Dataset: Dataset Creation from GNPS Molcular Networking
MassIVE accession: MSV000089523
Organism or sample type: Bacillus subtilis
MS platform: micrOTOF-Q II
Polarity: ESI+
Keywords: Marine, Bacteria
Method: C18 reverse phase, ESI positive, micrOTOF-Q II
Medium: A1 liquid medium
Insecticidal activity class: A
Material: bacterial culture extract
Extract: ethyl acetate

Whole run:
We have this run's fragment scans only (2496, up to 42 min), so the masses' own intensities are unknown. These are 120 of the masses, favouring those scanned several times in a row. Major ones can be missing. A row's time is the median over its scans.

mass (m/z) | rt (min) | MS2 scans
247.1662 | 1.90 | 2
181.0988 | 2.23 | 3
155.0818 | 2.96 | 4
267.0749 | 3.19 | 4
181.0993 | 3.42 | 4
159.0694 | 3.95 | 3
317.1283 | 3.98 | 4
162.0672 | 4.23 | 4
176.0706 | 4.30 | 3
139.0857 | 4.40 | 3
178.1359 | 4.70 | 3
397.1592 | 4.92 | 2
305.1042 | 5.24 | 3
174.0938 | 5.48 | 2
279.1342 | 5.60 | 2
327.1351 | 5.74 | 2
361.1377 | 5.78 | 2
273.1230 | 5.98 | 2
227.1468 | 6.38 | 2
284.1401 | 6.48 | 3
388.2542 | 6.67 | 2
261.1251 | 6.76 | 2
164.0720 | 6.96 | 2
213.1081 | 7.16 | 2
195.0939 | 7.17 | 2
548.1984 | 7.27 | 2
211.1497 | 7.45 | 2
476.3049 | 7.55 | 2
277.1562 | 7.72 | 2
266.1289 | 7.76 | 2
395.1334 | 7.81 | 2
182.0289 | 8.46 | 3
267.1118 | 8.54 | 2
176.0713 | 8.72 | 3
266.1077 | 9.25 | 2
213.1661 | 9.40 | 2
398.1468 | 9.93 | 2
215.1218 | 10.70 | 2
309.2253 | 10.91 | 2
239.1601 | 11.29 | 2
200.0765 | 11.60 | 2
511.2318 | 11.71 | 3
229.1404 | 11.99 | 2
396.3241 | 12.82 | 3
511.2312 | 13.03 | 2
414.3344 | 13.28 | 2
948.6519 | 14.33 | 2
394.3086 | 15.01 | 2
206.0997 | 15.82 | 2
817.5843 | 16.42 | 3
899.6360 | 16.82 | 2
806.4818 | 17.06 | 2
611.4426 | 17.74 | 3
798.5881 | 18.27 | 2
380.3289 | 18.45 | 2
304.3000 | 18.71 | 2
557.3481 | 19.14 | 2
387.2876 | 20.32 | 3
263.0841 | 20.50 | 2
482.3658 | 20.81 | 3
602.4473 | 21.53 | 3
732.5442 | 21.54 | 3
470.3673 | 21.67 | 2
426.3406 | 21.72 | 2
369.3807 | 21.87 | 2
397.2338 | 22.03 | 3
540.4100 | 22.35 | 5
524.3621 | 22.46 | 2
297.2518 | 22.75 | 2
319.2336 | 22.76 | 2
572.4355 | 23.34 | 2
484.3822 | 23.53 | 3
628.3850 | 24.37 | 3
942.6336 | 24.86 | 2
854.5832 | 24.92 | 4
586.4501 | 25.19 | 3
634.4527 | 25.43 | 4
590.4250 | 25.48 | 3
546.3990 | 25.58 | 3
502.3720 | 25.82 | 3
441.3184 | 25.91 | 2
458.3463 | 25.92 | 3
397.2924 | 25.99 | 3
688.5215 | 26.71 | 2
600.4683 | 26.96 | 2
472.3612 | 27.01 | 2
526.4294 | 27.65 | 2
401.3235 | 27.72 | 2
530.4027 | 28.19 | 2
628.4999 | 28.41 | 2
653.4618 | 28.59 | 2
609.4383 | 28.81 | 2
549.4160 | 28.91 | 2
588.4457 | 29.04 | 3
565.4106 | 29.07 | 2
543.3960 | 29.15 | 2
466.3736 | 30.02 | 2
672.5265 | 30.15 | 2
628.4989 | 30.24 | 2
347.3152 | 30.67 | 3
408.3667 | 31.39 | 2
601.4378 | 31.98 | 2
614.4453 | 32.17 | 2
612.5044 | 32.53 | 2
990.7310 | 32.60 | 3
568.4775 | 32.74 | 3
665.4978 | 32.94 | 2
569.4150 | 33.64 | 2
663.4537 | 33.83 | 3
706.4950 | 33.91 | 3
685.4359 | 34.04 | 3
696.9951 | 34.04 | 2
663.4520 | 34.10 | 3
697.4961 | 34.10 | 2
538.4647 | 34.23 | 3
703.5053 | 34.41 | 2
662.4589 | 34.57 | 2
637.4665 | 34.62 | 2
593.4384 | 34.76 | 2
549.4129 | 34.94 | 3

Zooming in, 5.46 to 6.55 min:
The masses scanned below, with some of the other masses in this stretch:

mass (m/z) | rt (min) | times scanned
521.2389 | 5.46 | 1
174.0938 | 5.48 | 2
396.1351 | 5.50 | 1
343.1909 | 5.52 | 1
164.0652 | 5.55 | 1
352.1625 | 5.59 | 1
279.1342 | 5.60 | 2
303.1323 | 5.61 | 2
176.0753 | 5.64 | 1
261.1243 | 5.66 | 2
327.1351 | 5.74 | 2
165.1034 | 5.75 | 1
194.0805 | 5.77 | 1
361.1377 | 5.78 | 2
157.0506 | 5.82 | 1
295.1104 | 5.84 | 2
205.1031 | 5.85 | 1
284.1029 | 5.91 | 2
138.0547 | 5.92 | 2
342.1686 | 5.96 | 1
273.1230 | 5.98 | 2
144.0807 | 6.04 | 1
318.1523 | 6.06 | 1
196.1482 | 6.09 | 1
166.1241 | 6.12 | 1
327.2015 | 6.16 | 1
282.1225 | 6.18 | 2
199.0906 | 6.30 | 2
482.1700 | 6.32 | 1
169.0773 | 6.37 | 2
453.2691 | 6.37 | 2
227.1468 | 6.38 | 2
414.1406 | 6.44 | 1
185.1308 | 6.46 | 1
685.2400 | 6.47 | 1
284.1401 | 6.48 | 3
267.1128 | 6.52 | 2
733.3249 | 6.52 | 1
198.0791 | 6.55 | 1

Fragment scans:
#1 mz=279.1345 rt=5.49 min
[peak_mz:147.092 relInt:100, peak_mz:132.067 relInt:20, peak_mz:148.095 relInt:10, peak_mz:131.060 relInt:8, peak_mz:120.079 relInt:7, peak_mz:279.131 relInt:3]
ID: Likely alpha-ribazole, Cc1cc2ncn(C3OC(CO)C(O)C3O)c2cc1C (C14H18N2O4, [M+H]+). (p = 0.81).
Chance of each structure for C14H18N2O4 [M+H]+: alpha-ribazole, Cc1cc2ncn(C3OC(CO)C(O)C3O)c2cc1C: 0.81; not listed: 0.19
Peak formulas, by exact mass: 120.079 C8H10N+; 131.060 C8H7N2+; 132.067 C5H10NO3+; 147.092 C9H11N2+ (*n1cnc2cc(C)c(C)cc21); 279.131 precursor

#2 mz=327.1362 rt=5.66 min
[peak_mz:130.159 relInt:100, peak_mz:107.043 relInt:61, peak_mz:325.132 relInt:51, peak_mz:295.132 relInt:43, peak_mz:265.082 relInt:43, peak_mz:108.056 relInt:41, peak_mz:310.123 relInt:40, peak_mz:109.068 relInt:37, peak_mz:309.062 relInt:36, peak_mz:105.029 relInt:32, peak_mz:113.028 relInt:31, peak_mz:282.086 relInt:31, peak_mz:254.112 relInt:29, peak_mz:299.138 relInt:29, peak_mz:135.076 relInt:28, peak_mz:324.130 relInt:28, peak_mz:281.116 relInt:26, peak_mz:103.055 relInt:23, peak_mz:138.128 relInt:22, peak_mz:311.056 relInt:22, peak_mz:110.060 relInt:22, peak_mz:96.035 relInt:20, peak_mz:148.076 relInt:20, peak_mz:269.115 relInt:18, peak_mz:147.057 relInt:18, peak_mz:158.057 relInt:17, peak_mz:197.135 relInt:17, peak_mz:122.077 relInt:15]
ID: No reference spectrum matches. No formula scored well. Losses from the precursor: CO to 299.138. By mass alone: 138.128 C9H16N+, 130.159 C8H20N+.

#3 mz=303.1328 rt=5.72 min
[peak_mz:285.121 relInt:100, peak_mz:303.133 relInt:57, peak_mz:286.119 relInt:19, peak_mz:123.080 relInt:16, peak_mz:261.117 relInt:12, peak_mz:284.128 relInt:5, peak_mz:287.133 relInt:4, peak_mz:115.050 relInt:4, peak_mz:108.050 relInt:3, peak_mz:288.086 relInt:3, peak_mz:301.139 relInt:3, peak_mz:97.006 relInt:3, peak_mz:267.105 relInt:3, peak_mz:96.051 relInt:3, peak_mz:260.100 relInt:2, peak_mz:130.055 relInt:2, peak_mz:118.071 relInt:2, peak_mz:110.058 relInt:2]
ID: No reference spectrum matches. Formula candidates: C17H17F2N2O+ 0.80. Top candidate: [M+H]+ of C17H16F2N2O. Assuming C17H17F2N2O+: fragment formulas: 285.121 C17H15F2N2+, 261.117 C15H15F2N2+, 123.080 C8H11O+. Losses from the precursor: H2O to 285.121.

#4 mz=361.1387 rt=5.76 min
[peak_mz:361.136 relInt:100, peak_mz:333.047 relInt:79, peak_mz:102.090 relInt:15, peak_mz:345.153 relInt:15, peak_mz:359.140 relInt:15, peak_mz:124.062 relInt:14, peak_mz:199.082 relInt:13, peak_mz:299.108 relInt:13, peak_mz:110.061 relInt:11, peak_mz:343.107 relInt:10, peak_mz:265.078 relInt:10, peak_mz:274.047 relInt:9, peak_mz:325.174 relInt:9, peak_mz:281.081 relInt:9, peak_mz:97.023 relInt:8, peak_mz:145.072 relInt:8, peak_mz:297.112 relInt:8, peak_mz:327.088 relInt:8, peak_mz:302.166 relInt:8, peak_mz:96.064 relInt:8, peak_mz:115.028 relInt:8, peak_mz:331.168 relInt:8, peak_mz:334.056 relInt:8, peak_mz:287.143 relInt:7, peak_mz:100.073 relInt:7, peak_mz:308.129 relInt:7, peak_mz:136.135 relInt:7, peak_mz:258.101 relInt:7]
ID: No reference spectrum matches. No formula scored well. Losses from the precursor: C6H10O5 to 199.082. By mass alone: 110.061 C6H8NO+.

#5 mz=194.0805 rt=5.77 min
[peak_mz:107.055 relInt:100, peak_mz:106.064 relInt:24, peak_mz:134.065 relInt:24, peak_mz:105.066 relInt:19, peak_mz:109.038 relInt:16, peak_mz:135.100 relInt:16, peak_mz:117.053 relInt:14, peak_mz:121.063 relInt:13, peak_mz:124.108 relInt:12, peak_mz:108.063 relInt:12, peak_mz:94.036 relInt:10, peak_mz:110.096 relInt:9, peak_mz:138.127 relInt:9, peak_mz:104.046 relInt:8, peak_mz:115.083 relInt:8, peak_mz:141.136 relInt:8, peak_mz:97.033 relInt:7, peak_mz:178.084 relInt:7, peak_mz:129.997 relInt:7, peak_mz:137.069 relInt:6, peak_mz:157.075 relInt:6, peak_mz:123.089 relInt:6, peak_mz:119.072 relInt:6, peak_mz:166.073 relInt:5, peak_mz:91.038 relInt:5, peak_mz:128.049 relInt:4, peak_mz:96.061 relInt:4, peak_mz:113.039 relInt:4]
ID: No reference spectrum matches. Formula candidates: C10H12NO3+ 0.75. Top candidate: [M+H]+ of C10H11NO3. Assuming C10H12NO3+: assigned ions: 128.049 C9H6N+, 121.063 C8H9O+, 117.053 C5H9O3+, 113.039 C9H5+, 110.096 C7H12N+, 106.064 C7H8N+, 91.038 C3H7O3+.

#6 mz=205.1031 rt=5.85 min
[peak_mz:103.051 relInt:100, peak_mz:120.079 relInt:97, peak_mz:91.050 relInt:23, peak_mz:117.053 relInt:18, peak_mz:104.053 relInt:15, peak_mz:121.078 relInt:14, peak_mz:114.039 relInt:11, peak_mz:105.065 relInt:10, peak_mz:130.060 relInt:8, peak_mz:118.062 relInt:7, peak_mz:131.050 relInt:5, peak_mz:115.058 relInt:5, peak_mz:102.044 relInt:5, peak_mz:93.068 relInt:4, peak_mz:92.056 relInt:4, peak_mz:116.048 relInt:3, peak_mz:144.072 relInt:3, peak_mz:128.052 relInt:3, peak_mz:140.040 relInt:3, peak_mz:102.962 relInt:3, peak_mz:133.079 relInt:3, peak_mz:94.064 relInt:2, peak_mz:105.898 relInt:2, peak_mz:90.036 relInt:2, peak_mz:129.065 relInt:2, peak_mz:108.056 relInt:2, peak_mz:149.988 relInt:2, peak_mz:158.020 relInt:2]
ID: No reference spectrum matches. No formula scored well. Losses from the precursor: C3H9NO2 to 114.039. By mass alone: 117.053 C5H9O3+.

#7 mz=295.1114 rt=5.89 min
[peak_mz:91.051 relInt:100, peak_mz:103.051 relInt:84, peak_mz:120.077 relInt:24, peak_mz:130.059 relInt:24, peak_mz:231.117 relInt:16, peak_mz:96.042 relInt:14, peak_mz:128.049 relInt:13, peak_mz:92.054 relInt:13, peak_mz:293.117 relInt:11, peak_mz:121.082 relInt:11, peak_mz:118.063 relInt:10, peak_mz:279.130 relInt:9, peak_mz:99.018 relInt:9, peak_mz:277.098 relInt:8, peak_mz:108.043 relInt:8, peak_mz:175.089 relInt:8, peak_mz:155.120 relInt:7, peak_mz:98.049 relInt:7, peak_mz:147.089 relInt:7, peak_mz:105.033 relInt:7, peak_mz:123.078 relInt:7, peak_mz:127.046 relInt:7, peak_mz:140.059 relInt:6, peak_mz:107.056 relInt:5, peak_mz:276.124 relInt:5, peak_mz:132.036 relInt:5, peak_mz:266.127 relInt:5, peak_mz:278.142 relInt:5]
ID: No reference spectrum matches. Formula candidates: C14H19N2O3S+ 0.44.

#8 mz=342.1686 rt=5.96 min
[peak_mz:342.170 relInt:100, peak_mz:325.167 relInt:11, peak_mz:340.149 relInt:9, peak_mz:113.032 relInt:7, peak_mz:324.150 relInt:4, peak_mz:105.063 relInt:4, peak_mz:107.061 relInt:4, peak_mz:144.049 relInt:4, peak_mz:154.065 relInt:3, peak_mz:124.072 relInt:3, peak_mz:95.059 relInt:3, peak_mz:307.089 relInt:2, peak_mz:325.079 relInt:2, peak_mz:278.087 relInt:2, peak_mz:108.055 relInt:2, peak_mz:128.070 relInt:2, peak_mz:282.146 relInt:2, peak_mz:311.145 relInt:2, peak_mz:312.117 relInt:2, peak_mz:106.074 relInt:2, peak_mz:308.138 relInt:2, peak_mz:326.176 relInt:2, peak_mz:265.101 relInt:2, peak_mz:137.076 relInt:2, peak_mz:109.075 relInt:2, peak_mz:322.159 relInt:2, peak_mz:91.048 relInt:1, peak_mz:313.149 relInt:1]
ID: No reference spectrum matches. No formula scored well. Losses from the precursor: HF to 322.159, C2H4O2 to 282.146. By mass alone: 105.063 C3H9N2O2+.

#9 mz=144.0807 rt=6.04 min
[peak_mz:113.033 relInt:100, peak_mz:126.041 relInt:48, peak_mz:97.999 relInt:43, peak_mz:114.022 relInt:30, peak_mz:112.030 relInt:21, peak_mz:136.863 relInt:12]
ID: Ion formula probably C10H10N+. Some main peaks are unassigned, so the spectrum may be mixed.

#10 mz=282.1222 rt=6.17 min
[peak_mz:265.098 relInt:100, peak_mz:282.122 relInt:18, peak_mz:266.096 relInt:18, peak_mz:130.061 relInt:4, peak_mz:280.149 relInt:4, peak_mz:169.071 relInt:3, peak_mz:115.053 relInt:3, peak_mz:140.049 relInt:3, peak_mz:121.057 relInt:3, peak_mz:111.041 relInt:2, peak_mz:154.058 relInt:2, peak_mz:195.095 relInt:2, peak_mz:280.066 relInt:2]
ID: Composition C16H16N3O2+; not identified further. (p = 0.97).
Peak formulas, by exact mass: 130.061 C4H8N3O2+; 265.098 C16H13N2O2+ (NH3 lost); 282.122 precursor

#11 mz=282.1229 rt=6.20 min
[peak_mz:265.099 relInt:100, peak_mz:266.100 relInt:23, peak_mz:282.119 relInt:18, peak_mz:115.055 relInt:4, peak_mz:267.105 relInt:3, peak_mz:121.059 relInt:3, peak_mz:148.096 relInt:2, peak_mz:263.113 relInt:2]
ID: Ion formula probably C16H16N3O2+. A better scan would help confirm this.

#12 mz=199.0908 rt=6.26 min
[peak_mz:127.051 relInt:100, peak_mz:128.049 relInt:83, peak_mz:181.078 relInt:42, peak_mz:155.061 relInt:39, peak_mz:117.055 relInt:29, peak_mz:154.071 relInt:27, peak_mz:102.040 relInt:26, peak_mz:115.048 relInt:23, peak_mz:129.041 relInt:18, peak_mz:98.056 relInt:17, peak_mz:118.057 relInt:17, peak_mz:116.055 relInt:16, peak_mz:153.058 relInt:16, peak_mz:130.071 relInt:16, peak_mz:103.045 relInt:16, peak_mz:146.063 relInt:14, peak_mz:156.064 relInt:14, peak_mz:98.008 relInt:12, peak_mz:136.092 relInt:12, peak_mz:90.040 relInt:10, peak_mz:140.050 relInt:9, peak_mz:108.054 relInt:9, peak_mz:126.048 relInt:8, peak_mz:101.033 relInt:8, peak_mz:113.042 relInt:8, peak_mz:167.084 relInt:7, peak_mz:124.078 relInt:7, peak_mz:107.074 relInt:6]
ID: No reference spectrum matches. No formula scored well. Losses from the precursor: H2O to 181.078.

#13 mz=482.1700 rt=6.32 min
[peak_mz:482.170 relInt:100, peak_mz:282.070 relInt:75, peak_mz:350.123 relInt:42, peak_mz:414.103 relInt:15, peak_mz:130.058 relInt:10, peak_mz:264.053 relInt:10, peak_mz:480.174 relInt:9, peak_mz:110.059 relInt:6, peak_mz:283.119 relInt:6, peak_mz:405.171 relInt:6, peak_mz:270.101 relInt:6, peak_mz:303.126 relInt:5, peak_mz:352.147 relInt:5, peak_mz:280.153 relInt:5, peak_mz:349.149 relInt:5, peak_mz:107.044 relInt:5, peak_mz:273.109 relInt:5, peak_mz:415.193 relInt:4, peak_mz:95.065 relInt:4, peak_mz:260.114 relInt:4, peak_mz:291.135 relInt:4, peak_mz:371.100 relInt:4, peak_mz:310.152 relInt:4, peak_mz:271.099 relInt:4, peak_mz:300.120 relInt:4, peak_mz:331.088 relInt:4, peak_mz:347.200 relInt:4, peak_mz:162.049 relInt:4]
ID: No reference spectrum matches. No formula scored well. Losses from the precursor: C5H8 to 414.103, C5H8O4 to 350.123.

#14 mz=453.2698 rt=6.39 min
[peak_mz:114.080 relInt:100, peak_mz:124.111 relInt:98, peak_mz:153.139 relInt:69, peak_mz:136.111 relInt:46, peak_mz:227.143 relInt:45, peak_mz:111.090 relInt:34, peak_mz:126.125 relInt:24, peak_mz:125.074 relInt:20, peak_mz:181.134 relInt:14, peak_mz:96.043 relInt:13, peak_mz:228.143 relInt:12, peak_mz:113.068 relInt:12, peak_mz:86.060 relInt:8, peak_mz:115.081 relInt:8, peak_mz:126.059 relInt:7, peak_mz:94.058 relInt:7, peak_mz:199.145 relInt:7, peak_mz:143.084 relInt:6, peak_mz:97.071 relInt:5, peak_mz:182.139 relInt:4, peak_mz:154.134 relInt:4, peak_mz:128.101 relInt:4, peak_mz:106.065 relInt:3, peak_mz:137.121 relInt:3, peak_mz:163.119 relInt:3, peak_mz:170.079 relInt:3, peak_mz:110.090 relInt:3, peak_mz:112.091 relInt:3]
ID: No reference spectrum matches. No formula scored well. By mass alone: 153.139 C9H17N2+, 86.060 C4H8NO+.

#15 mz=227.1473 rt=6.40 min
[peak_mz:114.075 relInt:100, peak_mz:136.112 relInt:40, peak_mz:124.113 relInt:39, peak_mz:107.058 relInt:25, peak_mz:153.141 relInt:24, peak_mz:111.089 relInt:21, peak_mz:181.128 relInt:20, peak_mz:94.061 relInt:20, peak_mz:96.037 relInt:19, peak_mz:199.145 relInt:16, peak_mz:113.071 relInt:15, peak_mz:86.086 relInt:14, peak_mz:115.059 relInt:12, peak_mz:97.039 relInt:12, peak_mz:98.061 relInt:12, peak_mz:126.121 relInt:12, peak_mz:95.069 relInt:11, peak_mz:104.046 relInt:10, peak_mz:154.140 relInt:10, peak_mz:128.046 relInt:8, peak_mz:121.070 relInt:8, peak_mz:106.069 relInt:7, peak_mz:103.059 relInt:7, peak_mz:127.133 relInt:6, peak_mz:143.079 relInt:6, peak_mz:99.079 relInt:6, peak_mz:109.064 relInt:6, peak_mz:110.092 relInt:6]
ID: Possibly a dimer of the ion at 114.075. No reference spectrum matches. No formula scored well.

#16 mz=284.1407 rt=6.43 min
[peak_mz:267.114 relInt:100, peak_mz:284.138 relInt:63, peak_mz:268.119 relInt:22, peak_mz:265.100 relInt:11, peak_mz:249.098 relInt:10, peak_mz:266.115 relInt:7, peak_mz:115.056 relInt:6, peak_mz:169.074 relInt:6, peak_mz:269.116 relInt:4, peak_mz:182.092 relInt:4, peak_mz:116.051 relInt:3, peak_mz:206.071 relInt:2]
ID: Likely metal adduct ion. (p = 0.69)

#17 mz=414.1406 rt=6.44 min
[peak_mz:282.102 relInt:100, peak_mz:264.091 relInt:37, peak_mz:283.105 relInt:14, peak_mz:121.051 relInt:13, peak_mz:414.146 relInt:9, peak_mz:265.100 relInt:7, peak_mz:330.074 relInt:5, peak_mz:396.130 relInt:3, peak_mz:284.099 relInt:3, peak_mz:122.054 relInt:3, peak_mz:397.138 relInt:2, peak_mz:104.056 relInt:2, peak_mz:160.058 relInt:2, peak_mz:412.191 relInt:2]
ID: Likely formula C16H23N5O6S ([M+H]+, ion C16H24N5O6S+). (p = 0.93).
Peak formulas, by exact mass: 121.051 C5H5N4+; 265.100 C13H17N2O2S+; 282.102 C11H16N5O2S+; 330.074 C12H16N3O6S+ (C4H8N2 lost); 414.146 precursor

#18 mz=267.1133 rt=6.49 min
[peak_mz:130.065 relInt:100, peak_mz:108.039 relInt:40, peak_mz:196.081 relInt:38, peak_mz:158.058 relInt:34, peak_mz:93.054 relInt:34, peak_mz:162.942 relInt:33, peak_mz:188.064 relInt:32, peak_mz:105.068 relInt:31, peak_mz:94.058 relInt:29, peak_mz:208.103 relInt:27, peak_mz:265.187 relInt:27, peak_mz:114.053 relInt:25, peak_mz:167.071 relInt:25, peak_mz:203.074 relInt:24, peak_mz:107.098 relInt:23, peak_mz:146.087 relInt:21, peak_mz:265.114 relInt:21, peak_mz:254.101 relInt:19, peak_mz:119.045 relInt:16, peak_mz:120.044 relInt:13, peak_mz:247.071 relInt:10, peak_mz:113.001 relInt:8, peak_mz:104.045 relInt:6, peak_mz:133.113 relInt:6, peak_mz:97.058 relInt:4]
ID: Composition C16H15N2O2+; not identified further. Another ion of the same compound would help confirm this.

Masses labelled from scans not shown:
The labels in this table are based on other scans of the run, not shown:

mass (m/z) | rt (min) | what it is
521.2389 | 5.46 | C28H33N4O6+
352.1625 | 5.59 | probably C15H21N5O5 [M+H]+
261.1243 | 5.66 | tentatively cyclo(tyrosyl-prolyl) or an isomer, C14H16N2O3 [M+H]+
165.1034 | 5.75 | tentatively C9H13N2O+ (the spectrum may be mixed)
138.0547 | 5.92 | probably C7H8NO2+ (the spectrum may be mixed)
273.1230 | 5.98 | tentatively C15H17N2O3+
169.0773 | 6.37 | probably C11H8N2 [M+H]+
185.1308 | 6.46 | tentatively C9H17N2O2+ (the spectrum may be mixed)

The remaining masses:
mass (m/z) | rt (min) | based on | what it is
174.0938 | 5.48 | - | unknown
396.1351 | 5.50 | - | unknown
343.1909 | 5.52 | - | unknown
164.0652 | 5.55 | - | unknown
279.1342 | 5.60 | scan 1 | likely alpha-ribazole, C14H18N2O4 [M+H]+
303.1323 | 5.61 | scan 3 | unknown
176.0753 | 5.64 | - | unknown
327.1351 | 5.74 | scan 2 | unknown
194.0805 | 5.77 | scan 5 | unknown
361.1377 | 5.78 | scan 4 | unknown
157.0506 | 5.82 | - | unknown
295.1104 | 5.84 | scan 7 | unknown
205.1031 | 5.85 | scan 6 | unknown
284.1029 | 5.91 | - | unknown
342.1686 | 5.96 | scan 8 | unknown
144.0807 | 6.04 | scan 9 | tentatively C10H10N+ (the spectrum may be mixed)
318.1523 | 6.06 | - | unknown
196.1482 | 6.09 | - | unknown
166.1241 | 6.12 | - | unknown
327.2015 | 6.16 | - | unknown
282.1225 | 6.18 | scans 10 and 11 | C16H16N3O2+
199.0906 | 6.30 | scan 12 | unknown
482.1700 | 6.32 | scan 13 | unknown
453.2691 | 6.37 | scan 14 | unknown
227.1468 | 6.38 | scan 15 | unknown
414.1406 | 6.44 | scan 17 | probably C16H23N5O6S [M+H]+
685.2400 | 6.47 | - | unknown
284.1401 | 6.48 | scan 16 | probably a metal adduct ion
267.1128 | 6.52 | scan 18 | probably C16H15N2O2+
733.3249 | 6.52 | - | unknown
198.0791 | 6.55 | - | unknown